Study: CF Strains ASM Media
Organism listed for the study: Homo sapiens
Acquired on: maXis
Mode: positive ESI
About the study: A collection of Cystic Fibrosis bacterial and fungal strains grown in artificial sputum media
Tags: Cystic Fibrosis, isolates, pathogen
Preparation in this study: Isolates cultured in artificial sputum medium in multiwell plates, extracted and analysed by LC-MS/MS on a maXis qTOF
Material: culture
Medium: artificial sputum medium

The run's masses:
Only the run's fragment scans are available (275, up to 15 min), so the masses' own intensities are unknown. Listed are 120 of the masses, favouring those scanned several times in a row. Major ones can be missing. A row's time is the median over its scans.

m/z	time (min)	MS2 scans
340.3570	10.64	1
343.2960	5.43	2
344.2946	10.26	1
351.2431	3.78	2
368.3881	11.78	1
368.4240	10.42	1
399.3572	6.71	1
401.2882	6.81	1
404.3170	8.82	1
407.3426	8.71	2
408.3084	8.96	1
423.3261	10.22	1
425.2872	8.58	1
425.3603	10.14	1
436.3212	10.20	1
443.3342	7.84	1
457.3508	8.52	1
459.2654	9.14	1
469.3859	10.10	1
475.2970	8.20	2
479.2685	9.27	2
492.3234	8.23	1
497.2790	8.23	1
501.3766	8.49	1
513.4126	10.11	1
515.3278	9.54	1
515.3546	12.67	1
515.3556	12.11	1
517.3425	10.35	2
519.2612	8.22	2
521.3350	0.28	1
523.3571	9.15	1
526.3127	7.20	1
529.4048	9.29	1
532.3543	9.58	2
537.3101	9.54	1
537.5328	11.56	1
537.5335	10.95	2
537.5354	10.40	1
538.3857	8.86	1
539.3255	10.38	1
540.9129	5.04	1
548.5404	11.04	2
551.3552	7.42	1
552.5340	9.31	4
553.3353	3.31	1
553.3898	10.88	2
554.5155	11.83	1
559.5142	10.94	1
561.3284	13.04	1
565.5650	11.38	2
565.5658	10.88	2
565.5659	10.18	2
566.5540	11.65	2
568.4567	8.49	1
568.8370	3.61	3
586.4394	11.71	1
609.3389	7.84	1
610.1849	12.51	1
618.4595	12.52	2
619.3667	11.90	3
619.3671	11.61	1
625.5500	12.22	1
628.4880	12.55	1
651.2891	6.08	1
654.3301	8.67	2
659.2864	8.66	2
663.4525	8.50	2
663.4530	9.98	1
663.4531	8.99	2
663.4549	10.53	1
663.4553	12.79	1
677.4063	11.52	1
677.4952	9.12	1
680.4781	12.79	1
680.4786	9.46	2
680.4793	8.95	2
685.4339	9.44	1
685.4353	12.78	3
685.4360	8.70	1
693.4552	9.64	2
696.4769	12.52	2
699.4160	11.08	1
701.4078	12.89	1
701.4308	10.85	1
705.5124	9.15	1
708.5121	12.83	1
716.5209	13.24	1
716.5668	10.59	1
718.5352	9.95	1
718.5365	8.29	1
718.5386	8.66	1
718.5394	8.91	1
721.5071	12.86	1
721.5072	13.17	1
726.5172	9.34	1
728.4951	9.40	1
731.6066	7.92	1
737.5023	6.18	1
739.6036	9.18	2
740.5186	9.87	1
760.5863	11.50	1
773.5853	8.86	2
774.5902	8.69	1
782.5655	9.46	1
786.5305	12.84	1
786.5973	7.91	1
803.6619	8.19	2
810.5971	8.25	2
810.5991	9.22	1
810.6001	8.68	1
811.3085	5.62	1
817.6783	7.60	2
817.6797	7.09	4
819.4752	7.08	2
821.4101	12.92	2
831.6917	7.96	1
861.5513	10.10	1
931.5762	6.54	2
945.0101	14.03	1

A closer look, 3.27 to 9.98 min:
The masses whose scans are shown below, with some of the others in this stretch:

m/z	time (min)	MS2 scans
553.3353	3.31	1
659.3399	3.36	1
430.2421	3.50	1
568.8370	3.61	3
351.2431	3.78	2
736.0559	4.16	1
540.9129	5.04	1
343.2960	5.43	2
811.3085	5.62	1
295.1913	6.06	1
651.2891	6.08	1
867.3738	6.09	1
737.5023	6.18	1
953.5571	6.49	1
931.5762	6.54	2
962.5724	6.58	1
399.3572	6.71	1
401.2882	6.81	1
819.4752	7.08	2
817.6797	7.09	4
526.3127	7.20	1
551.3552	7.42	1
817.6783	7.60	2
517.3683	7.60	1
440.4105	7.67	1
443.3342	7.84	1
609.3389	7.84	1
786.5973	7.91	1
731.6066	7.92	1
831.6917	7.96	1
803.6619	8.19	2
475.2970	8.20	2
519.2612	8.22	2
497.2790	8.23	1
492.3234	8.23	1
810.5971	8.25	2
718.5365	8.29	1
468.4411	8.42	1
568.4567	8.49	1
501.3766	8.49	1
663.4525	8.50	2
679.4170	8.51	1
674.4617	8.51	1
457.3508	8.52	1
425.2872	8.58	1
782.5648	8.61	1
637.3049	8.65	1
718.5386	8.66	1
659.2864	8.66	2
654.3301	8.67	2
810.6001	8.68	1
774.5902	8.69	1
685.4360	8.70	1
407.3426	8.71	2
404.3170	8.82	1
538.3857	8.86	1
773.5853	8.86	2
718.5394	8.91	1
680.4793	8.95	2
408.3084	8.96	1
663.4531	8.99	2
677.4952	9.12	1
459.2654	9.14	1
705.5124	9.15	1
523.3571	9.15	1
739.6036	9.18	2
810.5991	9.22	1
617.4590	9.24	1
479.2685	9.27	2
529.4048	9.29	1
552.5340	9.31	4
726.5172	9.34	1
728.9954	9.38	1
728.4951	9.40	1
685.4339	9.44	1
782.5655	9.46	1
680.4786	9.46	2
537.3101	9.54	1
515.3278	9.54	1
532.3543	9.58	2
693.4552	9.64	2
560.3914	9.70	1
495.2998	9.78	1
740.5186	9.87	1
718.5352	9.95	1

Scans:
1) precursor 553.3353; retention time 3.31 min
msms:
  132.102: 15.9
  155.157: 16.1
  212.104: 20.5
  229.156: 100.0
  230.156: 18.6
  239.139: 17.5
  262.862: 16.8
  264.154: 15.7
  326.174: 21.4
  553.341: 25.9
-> Likely formula C26H44N6O7 ([M+H]+, ion C26H45N6O7+). This scan alone may not settle the call.
Structure candidates for C26H44N6O7 [M+H]+, most likely first:
- CC(C)CC(N)C(=O)N1CCCC1C(=O)NC(C(=O)N1CCCC1C(=O)NC(CCC(N)=O)C(=O)O)C(C)C, p=38%
- CCC(C)C(N)C(=O)N1CCCC1C(=O)NC(C(=O)N1CCCC1C(=O)NC(CCC(N)=O)C(=O)O)C(C)C (in silico), p=5%
- not listed, p=57%

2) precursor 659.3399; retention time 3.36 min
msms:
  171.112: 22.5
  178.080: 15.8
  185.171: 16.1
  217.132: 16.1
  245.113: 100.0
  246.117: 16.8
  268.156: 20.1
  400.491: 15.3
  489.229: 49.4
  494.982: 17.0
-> Tentatively CC(NC(=O)C(N)C(C)C)C(=O)N1CCCC1C(=O)NC(Cc1ccccc1)C(=O)N1CCCC1C(=O)NC(CCC(=O)O)C(=O)O or a related isomer (C32H46N6O9, [M+H]+). This scan alone may not settle the call.

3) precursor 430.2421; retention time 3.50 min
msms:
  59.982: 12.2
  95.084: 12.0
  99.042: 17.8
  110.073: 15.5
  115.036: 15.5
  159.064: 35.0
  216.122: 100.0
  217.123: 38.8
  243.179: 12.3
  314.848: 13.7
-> Tentative composition C21H36NO8+. This scan alone may not settle the call.

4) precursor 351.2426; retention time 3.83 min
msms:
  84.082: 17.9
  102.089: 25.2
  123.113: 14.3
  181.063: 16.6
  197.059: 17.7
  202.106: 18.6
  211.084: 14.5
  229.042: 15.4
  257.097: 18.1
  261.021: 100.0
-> Assigned product ions: 181.063 C13H9O+, 84.082 C5H10N+. Tentative composition C23H31N2O+. Much of the strong signal is not assigned to this ion.

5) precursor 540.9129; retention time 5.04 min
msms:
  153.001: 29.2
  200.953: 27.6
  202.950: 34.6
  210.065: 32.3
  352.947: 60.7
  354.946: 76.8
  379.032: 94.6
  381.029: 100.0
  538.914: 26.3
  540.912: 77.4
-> No confident formula. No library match.

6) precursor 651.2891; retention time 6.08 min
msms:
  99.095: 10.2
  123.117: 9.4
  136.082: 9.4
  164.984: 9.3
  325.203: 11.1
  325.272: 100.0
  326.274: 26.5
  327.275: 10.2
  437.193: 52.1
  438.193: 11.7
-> Low-mass fragments fit 123.117 C9H15+. No confident formula. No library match.

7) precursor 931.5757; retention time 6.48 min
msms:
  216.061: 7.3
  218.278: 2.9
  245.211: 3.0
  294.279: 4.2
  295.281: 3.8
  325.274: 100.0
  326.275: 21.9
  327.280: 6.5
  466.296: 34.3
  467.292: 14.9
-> Tentative composition C44H89N2O14P2+.

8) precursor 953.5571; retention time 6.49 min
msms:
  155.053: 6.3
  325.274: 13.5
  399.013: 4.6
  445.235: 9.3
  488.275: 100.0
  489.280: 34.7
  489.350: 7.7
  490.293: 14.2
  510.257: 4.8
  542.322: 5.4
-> Tentative composition C44H88N2NaO14P2+. Another ion of the same compound would help confirm this.

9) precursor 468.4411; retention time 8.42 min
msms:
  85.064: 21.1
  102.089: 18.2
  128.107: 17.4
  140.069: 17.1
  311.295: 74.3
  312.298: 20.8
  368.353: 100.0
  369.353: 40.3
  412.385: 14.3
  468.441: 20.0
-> Tentative composition C29H58NO3+.

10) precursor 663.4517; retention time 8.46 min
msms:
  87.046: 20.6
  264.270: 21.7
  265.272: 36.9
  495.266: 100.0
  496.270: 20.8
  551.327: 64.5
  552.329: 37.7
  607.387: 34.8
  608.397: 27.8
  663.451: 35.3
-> Precursor loses C4H8 to 607.387. Likely formula C42H63O4P ([M+H]+, ion C42H64O4P+).

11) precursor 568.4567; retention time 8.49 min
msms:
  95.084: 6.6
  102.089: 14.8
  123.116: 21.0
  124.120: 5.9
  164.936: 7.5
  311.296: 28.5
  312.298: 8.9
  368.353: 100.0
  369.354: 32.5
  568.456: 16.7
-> Likely formula C33H61NO6 ([M+H]+, ion C33H62NO6+). This scan alone may not settle the call.
Structure candidates for C33H61NO6 [M+H]+, most likely first:
- CCCCCCCCCCCCCCCCCC(=O)OCCN1C(C)(C)CC(OC(=O)CCC(=O)O)CC1(C)C (in silico), p=18%
- not listed, p=82%

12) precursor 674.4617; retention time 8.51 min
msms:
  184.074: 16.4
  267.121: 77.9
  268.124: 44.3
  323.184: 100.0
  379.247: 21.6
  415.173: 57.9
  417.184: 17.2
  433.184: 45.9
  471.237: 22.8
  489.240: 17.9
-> [M+NH4]+ of C39H60O8, probably CC(C)(C)c1cc(CCC(=O)OCC(CO)(CO)COC(=O)CCc2cc(C(C)(C)C)c(O)c(C(C)(C)C)c2)cc(C(C)(C)C)c1O. Class: Benzene and substituted derivatives. This scan alone may not settle the call.
Structure candidates for C39H60O8 [M+NH4]+, most likely first:
- CC(C)(C)c1cc(CCC(=O)OCC(CO)(CO)COC(=O)CCc2cc(C(C)(C)C)c(O)c(C(C)(C)C)c2)cc(C(C)(C)C)c1O, p=72%
- not listed, p=28%

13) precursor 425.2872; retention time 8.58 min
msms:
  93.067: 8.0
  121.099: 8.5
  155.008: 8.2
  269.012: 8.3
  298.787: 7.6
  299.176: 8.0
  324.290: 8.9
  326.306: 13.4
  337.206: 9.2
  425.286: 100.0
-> Tentative composition C22H42NaO6+.

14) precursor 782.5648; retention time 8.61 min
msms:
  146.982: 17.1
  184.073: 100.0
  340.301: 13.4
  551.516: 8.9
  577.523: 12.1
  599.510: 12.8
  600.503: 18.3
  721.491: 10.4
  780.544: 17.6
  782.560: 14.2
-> Likely formula C44H80NO8P ([M+H]+, ion C44H81NO8P+). Class: Glycerophospholipids.

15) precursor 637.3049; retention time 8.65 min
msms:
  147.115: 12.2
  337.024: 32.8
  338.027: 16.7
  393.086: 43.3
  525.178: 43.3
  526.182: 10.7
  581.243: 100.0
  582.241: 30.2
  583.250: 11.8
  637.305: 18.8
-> Precursor loses C4H8 to 581.243. Fragments: 581.243 C29H43O8P2+, 393.086 C15H23O8P2+. Tentative composition C33H51O8P2+.
Structure candidates for C33H50O8P2 [M+H]+, most likely first:
- CC(C)(C)c1ccc(OP2(=O)OCC3(CO2)COP(=O)(Oc2ccc(C(C)(C)C)cc2C(C)(C)C)OC3)c(C(C)(C)C)c1, p=47%
- not listed, p=53%

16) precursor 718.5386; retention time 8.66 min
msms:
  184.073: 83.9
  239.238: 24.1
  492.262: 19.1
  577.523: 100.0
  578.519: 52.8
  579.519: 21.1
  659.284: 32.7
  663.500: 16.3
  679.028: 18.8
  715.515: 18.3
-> Precursor loses C2H8NO4P to 577.523. Composition C39H77NO8P+; not identified further.

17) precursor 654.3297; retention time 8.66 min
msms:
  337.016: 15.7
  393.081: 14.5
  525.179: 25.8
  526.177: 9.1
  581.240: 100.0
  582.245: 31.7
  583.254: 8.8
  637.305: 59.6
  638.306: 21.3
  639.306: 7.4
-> Precursor loses NH3 to 637.305. Tentative composition C33H54NO8P2+. This spectrum alone may not be enough to confirm it.

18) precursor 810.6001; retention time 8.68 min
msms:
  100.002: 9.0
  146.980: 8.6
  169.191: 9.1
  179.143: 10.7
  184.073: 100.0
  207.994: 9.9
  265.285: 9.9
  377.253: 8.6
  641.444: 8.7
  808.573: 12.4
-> Probably PC 38:4, C46H84NO8P, as [M+H]+.

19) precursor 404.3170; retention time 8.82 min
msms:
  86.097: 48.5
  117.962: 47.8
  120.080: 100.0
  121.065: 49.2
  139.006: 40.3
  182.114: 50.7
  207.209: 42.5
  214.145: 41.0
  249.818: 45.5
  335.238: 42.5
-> Peaks explained: 121.065 C8H9O+, 120.080 C8H10N+. Tentative composition C25H42NO3+. Much of the strong signal is not assigned to this ion.

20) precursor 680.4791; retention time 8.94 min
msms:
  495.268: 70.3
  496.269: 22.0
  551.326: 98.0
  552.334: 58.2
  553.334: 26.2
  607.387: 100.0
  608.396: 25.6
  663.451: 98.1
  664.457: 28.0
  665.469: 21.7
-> Precursor loses NH3 to 663.451. Tentative composition C42H67NO4P+. Class: Organic phosphoric acids and derivatives.

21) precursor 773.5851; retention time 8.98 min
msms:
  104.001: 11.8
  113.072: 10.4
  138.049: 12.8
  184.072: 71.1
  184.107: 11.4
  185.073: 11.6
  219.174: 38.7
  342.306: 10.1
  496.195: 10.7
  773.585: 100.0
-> Low-mass fragments fit 113.072 C5H9N2O+. No confident formula. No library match.

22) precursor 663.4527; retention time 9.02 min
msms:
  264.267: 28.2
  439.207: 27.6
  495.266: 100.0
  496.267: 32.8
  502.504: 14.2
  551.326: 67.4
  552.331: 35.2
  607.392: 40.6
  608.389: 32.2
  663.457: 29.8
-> Precursor loses C4H8 to 607.392. [M+H]+ of C42H63O4P; best candidate, uncertain: Tris(2,4-di-tert-butylphenyl)phosphate, CC(C)(C)c1ccc(OP(=O)(Oc2ccc(C(C)(C)C)cc2C(C)(C)C)Oc2ccc(C(C)(C)C)cc2C(C)(C)C)c(C(C)(C)C)c1. Class: Organic phosphoric acids and derivatives.
Structure candidates for C42H63O4P [M+H]+, most likely first:
- Tris(2,4-di-tert-butylphenyl)phosphate, CC(C)(C)c1ccc(OP(=O)(Oc2ccc(C(C)(C)C)cc2C(C)(C)C)Oc2ccc(C(C)(C)C)cc2C(C)(C)C)c(C(C)(C)C)c1, p=54%
- tris(2,6-ditert-butylphenyl) phosphate, CC(C)(C)c1cccc(C(C)(C)C)c1OP(=O)(Oc1c(C(C)(C)C)cccc1C(C)(C)C)Oc1c(C(C)(C)C)cccc1C(C)(C)C, p=9%
- not listed, p=37%

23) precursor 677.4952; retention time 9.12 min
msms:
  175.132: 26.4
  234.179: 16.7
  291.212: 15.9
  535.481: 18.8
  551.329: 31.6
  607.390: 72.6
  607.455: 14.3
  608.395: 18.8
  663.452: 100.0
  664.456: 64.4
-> No confident formula. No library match.

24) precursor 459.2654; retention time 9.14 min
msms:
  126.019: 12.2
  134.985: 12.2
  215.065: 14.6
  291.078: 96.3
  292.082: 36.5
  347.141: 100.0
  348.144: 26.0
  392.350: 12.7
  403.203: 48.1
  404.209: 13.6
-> Precursor loses C4H8 to 403.203. Low-mass fragments fit 126.019 C5H4NO3+. No confident formula. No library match.

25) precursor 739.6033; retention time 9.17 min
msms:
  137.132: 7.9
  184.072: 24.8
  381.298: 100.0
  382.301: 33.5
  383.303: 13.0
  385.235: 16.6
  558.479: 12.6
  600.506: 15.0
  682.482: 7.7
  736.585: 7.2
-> Composition C42H84NaO8+; not identified further. This scan alone may not settle the call.

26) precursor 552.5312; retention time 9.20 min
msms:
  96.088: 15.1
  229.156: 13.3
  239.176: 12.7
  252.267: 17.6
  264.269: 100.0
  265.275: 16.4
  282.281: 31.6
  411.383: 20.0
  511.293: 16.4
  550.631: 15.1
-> Fragments: 411.383 C26H51O3+, 282.281 C18H36NO+, 264.269 C18H34N+, 252.267 C17H34N+. Likely formula C35H69NO3 ([M+H]+, ion C35H70NO3+).

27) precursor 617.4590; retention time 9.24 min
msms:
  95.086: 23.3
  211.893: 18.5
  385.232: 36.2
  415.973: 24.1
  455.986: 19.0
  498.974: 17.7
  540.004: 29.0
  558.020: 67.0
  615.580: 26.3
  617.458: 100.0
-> Low-mass fragments fit 95.086 C7H11+. No confident formula. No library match.

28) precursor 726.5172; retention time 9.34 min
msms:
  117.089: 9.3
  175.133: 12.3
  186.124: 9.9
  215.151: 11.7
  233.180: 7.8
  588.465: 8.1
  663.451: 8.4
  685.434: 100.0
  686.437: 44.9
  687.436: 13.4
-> Tentative composition C39H78KNO6P+. Another ion of the same compound would help confirm this. Much of the strong signal is not assigned to this ion.

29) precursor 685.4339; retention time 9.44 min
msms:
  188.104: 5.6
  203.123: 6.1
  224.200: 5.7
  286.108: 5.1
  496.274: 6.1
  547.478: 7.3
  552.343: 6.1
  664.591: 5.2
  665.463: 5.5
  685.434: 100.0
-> Tentative composition C42H63NaO4P+. Another ion of the same compound would help confirm this.

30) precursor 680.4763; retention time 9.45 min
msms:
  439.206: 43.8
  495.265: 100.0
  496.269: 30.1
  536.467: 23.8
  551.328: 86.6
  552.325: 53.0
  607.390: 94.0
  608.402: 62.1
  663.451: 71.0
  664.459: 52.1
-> Precursor loses NH3 to 663.451. Tentative composition C42H67NO4P+. Class: Organic phosphoric acids and derivatives. This scan alone may not settle the call.

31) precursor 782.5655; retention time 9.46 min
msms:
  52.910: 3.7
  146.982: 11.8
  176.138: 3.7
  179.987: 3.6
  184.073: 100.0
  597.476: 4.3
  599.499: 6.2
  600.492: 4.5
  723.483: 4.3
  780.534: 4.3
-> Tentative composition C42H82NNaO8P+. Class: Glycerophospholipids.

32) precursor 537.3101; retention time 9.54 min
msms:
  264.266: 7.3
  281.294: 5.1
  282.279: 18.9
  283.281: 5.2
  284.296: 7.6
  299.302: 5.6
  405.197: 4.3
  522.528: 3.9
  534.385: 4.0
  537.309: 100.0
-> Tentative composition C31H47NaO4P+. Another ion of the same compound would help confirm this.

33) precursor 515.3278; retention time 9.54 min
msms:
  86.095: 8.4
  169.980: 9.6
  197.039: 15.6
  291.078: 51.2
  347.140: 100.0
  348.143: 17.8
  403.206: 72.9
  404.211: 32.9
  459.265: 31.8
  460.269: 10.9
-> Precursor loses C4H8 to 459.265. Likely formula C31H47O4P ([M+H]+, ion C31H48O4P+).
Structure candidates for C31H47O4P [M+H]+, most likely first:
- CC(=O)CP(=O)(Oc1ccc(C(C)(C)C)cc1C(C)(C)C)Oc1ccc(C(C)(C)C)cc1C(C)(C)C (in silico), p=6%
- CC(C)(C)c1cc2c(c(C(C)(C)C)c1)OP(=O)(O)Oc1c(cc(C(C)(C)C)cc1C(C)(C)C)CCC2, p=6%
- not listed, p=88%

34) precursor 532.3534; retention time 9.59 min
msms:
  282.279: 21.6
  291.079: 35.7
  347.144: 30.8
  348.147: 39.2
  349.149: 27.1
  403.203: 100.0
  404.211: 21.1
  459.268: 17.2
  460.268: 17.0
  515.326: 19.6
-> Comes out with scan 33, and together they fit one molecule, C31H47O4P, as [M+H]+ there and [M+NH4]+ here. From this scan alone: Precursor loses NH3 to 515.326. Tentative composition C33H46N3O3+. This scan alone may not settle the call.

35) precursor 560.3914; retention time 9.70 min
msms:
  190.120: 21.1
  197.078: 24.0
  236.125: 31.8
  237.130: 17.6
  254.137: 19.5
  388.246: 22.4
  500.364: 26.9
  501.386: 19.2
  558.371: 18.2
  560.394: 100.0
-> Tentative composition C31H55NNaO6+. This scan alone may not settle the call.

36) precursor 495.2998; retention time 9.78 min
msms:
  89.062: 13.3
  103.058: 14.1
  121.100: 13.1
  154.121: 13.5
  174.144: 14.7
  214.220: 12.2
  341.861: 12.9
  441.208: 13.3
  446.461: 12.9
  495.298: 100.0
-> Composition C29H45NaO3P+; not identified further. Another ion of the same compound would help confirm this.

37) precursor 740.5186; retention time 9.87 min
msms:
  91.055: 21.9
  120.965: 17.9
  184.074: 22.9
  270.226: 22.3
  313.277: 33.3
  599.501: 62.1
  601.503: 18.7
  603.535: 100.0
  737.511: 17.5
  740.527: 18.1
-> Precursor loses C2H8NO4P to 599.501. Tentative composition C39H76NNaO8P+. Another ion of the same compound would help confirm this.

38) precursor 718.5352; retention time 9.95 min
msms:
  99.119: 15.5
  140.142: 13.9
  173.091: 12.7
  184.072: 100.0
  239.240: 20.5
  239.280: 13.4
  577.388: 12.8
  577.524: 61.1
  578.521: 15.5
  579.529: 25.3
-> Tentative composition C39H77NO8P+. Class: Glycerophospholipids.

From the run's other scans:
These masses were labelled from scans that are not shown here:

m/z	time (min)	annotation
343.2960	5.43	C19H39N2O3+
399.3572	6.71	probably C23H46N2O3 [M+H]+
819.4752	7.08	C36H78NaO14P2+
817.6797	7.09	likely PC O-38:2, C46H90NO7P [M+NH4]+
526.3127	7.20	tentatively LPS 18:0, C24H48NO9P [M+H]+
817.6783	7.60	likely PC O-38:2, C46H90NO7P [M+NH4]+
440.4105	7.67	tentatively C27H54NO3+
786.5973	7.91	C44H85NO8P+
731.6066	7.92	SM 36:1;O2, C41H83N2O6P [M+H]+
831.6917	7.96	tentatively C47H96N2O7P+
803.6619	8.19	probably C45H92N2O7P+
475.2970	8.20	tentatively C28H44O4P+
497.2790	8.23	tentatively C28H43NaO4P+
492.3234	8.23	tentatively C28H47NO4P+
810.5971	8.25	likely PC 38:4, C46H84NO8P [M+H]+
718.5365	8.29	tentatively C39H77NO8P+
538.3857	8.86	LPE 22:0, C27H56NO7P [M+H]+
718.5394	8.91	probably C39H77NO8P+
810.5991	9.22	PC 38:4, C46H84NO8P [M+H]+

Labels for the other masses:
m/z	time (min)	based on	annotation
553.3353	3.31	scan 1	probably C26H44N6O7 [M+H]+
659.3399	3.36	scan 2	tentatively CC(NC(=O)C(N)C(C)C)C(=O)N1CCCC1C(=O)NC(Cc1ccccc1)C(=O)N1CCCC1C(=O)NC(CCC(=O)O)C(=O)O or an isomer, C32H46N6O9 [M+H]+
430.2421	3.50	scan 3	tentatively C21H36NO8+
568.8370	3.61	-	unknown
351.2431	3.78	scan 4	tentatively C23H31N2O+ (the spectrum may be mixed)
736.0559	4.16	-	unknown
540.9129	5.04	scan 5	unknown
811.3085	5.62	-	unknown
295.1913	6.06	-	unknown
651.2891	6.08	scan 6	unknown
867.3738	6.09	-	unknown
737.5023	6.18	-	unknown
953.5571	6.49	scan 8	tentatively C44H88N2NaO14P2+
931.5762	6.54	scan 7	tentatively C44H89N2O14P2+
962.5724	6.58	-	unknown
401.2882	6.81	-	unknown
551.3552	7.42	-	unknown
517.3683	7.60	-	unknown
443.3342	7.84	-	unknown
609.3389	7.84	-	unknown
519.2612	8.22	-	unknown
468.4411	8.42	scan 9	tentatively C29H58NO3+
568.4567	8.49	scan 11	probably C33H61NO6 [M+H]+
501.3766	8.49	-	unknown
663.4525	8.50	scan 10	probably C42H63O4P [M+H]+
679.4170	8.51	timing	probably [M+Na]+ of the molecule that gives 674.4617 (C39H60O8), usually a lab contaminant
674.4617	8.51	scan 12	likely CC(C)(C)c1cc(CCC(=O)OCC(CO)(CO)COC(=O)CCc2cc(C(C)(C)C)c(O)c(C(C)(C)C)c2)cc(C(C)(C)C)c1O, C39H60O8 [M+NH4]+, usually a lab contaminant
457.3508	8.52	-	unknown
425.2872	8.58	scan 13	tentatively C22H42NaO6+
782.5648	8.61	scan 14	probably C44H80NO8P [M+H]+
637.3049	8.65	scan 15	tentatively C33H51O8P2+
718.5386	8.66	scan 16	probably C39H77NO8P+
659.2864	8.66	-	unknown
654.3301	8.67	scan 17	tentatively C33H54NO8P2+
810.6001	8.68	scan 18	likely PC 38:4, C46H84NO8P [M+H]+
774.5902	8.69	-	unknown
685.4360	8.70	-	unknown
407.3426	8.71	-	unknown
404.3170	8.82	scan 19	tentatively C25H42NO3+ (the spectrum may be mixed)
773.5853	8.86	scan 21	unknown
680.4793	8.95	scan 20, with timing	probably [M+NH4]+ of the molecule that gives 663.4531 (tentatively Tris(2,4-di-tert-butylphenyl)phosphate), usually a lab contaminant
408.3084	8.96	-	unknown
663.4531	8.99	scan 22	tentatively Tris(2,4-di-tert-butylphenyl)phosphate, C42H63O4P [M+H]+, usually a lab contaminant
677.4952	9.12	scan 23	unknown
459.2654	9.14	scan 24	unknown
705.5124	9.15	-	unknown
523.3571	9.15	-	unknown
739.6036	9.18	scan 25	probably C42H84NaO8+
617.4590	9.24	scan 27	unknown
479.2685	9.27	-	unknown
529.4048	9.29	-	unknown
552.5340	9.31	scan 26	probably C35H69NO3 [M+H]+
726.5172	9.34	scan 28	tentatively C39H78KNO6P+ (the spectrum may be mixed)
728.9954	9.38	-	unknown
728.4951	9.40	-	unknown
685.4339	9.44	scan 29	tentatively C42H63NaO4P+
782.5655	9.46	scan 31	tentatively C42H82NNaO8P+
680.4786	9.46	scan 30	tentatively C42H67NO4P+
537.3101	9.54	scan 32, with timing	probably [M+Na]+ of the molecule that gives 515.3278 (C31H47O4P)
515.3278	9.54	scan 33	probably C31H47O4P [M+H]+
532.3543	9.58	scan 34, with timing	tentatively C33H46N3O3+, though it may just be [M+NH4]+ of the molecule that gives 515.3278 (C31H47O4P)
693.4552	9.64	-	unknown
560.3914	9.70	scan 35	tentatively C31H55NNaO6+
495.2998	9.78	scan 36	probably C29H45NaO3P+
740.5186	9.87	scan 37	tentatively C39H76NNaO8P+
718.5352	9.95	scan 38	tentatively C39H77NO8P+

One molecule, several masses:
- At 8.51 min, 2 masses probably come from one molecule, likely CC(C)(C)c1cc(CCC(=O)OCC(CO)(CO)COC(=O)CCc2cc(C(C)(C)C)c(O)c(C(C)(C)C)c2)cc(C(C)(C)C)c1O (C39H60O8), usually a lab contaminant: 674.4617 [M+NH4]+ and 679.4170 [M+Na]+.
- At 8.99 min, 2 masses probably come from one molecule, tentatively Tris(2,4-di-tert-butylphenyl)phosphate (C42H63O4P), usually a lab contaminant: 663.4531 [M+H]+ and 680.4793 [M+NH4]+.
- At 9.54 min, 2 masses probably come from one molecule, C31H47O4P: 515.3278 [M+H]+ and 537.3101 [M+Na]+.